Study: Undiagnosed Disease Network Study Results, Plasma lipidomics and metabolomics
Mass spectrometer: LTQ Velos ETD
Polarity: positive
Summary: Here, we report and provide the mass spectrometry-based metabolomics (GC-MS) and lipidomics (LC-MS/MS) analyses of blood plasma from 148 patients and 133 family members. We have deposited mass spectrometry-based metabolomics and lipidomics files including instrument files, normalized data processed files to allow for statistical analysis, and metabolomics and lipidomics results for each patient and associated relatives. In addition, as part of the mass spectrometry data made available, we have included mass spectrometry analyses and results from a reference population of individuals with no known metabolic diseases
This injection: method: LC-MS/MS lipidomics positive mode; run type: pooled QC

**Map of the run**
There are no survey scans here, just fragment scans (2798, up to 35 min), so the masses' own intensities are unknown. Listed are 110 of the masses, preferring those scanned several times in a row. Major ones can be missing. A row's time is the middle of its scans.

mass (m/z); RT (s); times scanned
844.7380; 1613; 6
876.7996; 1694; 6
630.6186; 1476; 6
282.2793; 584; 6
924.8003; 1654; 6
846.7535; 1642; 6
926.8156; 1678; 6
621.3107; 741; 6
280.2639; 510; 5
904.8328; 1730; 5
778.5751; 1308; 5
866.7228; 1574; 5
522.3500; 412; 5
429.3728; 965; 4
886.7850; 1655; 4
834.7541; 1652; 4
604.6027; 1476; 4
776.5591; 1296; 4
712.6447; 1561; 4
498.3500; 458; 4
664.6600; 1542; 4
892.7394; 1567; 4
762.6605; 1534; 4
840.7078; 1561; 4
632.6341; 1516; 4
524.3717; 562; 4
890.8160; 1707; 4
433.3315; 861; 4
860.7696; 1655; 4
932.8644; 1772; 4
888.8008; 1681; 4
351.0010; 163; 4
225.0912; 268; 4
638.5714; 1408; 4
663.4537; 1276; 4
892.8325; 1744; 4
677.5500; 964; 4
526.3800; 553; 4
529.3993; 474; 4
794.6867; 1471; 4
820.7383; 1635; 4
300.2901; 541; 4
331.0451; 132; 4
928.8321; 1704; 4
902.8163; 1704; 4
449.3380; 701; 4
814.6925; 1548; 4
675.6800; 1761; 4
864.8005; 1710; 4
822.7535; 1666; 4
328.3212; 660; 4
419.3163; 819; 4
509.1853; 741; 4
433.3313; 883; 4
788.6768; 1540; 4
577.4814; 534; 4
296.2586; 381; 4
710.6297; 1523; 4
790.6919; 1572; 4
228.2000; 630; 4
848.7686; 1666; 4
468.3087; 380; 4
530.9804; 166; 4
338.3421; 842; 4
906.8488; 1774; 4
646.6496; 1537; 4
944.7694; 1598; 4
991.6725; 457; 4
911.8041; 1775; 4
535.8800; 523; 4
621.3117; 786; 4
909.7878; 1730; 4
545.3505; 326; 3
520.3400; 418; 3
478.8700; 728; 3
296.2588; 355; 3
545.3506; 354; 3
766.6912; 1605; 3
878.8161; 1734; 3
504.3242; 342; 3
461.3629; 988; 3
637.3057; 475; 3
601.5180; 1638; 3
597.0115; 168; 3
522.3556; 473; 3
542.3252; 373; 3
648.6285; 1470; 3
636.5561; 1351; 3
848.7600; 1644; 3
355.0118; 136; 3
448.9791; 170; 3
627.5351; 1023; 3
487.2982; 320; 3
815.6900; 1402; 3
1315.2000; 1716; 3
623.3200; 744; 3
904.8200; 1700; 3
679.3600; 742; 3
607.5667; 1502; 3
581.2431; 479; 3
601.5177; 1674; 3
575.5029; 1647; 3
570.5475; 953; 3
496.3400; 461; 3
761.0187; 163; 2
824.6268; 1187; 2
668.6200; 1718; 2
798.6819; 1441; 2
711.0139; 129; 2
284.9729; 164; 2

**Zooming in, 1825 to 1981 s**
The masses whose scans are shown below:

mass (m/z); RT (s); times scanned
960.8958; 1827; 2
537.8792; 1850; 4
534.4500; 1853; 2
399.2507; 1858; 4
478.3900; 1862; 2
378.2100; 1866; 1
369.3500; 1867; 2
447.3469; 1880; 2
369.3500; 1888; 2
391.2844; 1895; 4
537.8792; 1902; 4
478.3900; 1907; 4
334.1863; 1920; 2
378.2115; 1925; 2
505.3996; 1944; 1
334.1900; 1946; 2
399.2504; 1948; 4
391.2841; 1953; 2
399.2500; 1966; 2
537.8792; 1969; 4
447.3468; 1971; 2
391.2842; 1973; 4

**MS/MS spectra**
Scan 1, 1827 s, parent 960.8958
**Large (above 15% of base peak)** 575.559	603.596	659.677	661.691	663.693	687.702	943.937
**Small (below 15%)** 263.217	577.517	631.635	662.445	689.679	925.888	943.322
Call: Ion formula probably C61H118NO6+.

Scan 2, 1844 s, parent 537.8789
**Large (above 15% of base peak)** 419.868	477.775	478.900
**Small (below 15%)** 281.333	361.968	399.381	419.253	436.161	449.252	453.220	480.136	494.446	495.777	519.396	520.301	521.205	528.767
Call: Reads as inorganic or metal-containing ion.

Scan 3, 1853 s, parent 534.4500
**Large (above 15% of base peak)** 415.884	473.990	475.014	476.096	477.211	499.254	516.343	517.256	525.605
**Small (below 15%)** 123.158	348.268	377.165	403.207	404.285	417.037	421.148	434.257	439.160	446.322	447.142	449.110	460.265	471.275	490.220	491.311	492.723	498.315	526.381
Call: Ion formula probably C33H60NO4+. This scan alone may not settle the call.

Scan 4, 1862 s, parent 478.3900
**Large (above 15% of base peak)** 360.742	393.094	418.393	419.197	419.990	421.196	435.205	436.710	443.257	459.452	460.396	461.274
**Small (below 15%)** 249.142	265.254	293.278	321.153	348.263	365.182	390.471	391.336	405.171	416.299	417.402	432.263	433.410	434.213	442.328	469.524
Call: Ion formula probably C29H52NO4+. This scan alone may not settle the call.

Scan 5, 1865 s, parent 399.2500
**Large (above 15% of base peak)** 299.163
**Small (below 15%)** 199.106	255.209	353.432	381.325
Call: Likely Tri(butoxyethyl)phosphate, CCCCOCCOP(=O)(OCCOCCCC)OCCOCCCC (C18H39O7P, [M+H]+). Class: Organic phosphoric acids and derivatives. This scan alone may not settle the call.
Candidates for C18H39O7P [M+H]+, with the chance of each:
0.76 Tri(butoxyethyl)phosphate, CCCCOCCOP(=O)(OCCOCCCC)OCCOCCCC
0.24 not listed
Peaks:
m/z 299.163 C12H28O6P+ from *OP(=O)(OCCOCCCC)OCCOCCCC

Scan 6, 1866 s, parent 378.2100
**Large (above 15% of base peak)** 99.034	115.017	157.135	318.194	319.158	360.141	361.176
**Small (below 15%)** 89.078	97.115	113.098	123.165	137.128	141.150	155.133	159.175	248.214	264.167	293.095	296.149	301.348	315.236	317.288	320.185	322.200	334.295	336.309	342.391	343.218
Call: Ion formula probably C17H32NO8+. This scan alone may not settle the call.

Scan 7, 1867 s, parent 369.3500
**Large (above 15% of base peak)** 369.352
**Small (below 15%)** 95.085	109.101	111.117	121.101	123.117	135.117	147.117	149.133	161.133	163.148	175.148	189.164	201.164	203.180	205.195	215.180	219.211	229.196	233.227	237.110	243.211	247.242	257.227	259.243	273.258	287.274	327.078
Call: Tentatively Cholesterol, CC(C)CCCC(C)C1CCC2C3CC=C4CC(O)CCC4(C)C3CCC12C (C27H46O, [M+H-H2O]+). Class: Steroids and steroid derivatives.
Candidates for C27H46O [M+H-H2O]+, with the chance of each:
0.60 Cholesterol, CC(C)CCCC(C)C1CCC2C3CC=C4CC(O)CCC4(C)C3CCC12C
0.40 not listed
Peaks:
m/z 95.085 C7H11+
m/z 109.101 C8H13+
m/z 111.117 C8H15+
m/z 121.101 C9H13+
m/z 123.117 C9H15+
m/z 135.117 C10H15+
m/z 147.117 C11H15+
m/z 149.133 C11H17+
m/z 161.133 C12H17+
m/z 163.148 C12H19+
m/z 175.148 C13H19+
m/z 189.164 C14H21+
m/z 201.164 C15H21+
m/z 203.180 C15H23+
m/z 205.195 C15H25+
m/z 215.180 C16H23+
m/z 219.211 C16H27+
m/z 229.196 C17H25+
m/z 233.227 C17H29+
m/z 243.211 C18H27+
m/z 247.242 C18H31+
m/z 257.227 C19H29+
m/z 259.243 C19H31+
m/z 273.258 C20H33+ (C7H12 lost)
m/z 287.274 C21H35+ (C6H10 lost)
m/z 369.352 C27H45+ precursor

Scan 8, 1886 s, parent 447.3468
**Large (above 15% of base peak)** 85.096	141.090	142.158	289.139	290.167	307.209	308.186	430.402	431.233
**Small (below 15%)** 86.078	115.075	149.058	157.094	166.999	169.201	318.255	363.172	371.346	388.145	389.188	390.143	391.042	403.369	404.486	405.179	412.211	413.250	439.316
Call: Ion formula probably C28H47O4+. This scan alone may not settle the call. Much of the strong signal is not assigned to this ion.

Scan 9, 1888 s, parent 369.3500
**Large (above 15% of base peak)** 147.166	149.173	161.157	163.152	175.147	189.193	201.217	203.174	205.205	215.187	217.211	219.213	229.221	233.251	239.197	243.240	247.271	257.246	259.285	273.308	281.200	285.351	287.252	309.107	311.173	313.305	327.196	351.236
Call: Composition C27H45+; not identified further. This scan alone may not settle the call.

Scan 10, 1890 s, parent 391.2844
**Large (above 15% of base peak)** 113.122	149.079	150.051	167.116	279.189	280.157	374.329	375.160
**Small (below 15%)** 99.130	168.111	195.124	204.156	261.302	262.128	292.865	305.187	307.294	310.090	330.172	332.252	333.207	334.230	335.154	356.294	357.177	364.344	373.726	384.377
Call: Composition C24H39O4+; not identified further. This scan alone may not settle the call. Much of the strong signal is not assigned to this ion.

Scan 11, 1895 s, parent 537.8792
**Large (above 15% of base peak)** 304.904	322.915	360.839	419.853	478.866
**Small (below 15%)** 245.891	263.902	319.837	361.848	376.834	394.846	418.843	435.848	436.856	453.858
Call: Reads as inorganic or metal-containing ion.

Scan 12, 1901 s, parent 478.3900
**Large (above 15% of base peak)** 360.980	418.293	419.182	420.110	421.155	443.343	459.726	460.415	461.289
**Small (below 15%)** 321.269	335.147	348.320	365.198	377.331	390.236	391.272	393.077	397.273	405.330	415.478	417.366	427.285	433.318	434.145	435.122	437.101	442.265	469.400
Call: Ion formula probably C29H52NO4+. This scan alone may not settle the call.

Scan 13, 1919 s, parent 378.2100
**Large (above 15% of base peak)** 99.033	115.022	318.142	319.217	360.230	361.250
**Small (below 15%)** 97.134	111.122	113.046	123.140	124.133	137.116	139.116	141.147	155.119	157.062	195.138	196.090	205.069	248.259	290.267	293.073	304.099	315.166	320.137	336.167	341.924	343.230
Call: Ion formula probably C17H32NO8+. This scan alone may not settle the call.

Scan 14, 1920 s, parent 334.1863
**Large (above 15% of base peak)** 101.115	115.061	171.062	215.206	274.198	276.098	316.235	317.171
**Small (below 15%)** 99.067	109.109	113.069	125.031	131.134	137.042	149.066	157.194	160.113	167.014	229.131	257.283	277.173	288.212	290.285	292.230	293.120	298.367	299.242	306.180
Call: Ion formula probably C15H28NO7+. This scan alone may not settle the call.

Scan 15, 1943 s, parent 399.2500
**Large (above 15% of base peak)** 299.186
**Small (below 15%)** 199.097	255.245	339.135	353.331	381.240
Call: Composition C18H40O7P+; not identified further. This scan alone may not settle the call.

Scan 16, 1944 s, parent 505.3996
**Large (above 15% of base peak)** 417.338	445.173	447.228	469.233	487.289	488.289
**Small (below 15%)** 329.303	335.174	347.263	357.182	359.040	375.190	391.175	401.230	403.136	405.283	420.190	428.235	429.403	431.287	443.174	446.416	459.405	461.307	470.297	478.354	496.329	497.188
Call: Ion formula probably C30H53N2O4+. This scan alone may not settle the call.

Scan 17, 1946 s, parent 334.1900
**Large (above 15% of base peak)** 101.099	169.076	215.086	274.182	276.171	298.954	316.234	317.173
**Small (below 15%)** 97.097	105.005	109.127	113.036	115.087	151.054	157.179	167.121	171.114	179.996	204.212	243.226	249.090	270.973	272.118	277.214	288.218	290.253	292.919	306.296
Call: Small ions: 115.087 C5H11N2O+.

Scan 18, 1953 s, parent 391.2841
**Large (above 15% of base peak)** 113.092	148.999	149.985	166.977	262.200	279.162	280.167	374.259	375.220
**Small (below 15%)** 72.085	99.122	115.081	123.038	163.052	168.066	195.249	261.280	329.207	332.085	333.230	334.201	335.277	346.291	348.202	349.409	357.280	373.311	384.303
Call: Ion formula probably C24H39O4+. Much of the strong signal is not assigned to this ion.

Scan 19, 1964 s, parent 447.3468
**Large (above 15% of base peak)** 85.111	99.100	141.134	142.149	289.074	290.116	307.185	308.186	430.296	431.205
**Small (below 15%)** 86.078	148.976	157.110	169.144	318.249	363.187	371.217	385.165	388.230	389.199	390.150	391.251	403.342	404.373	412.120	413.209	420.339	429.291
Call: Ion formula probably C28H47O4+. Much of the strong signal is not assigned to this ion.

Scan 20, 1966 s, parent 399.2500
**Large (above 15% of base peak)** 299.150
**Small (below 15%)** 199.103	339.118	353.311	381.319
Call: Composition C18H40O7P+; not identified further. This scan alone may not settle the call. Much of the strong signal is not assigned to this ion.

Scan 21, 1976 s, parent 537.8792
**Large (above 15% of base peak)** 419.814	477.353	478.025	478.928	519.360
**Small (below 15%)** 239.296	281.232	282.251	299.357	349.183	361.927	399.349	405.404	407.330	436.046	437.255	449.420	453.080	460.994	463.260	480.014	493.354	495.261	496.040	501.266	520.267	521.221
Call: Reads as inorganic or metal-containing ion. This scan alone may not settle the call.

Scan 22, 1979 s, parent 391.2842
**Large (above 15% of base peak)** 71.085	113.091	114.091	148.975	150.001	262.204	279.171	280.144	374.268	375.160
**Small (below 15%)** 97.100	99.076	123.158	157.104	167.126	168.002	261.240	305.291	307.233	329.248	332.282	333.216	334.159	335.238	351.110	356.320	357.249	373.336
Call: Ion formula probably C24H39O4+. Much of the strong signal is not assigned to this ion.

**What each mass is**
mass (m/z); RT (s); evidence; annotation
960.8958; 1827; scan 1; tentatively C61H118NO6+
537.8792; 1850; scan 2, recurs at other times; probably an inorganic or metal-containing ion (perhaps background, or a peak's tail)
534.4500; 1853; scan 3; tentatively C33H60NO4+
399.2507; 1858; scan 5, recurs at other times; likely Tri(butoxyethyl)phosphate, C18H39O7P [M+H]+, usually a lab contaminant (perhaps background, or a peak's tail)
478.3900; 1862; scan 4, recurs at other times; tentatively C29H52NO4+ (perhaps background, or a peak's tail)
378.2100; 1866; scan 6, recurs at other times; tentatively C17H32NO8+ (perhaps background, or a peak's tail)
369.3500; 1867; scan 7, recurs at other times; tentatively Cholesterol, C27H46O [M+H-H2O]+ (perhaps background, or a peak's tail)
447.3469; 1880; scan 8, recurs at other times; tentatively C28H47O4+ (the spectrum may be mixed) (perhaps background, or a peak's tail)
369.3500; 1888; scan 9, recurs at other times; probably C27H45+ (perhaps background, or a peak's tail)
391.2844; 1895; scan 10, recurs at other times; probably C24H39O4+ (the spectrum may be mixed) (perhaps background, or a peak's tail)
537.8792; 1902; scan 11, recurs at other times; probably an inorganic or metal-containing ion (perhaps background, or a peak's tail)
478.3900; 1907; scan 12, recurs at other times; tentatively C29H52NO4+ (perhaps background, or a peak's tail)
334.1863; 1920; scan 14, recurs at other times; tentatively C15H28NO7+ (perhaps background, or a peak's tail)
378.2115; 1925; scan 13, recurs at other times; tentatively C17H32NO8+ (perhaps background, or a peak's tail)
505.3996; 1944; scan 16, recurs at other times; tentatively C30H53N2O4+ (perhaps background, or a peak's tail)
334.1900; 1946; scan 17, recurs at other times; unknown (perhaps background, or a peak's tail)
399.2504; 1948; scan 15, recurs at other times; probably C18H40O7P+ (perhaps background, or a peak's tail)
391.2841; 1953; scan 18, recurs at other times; tentatively C24H39O4+ (the spectrum may be mixed) (perhaps background, or a peak's tail)
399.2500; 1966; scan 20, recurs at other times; probably C18H40O7P+ (the spectrum may be mixed) (perhaps background, or a peak's tail)
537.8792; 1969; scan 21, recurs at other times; probably an inorganic or metal-containing ion (perhaps background, or a peak's tail)
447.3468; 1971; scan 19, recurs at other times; tentatively C28H47O4+ (the spectrum may be mixed) (perhaps background, or a peak's tail)
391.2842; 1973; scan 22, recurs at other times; tentatively C24H39O4+ (the spectrum may be mixed) (perhaps background, or a peak's tail)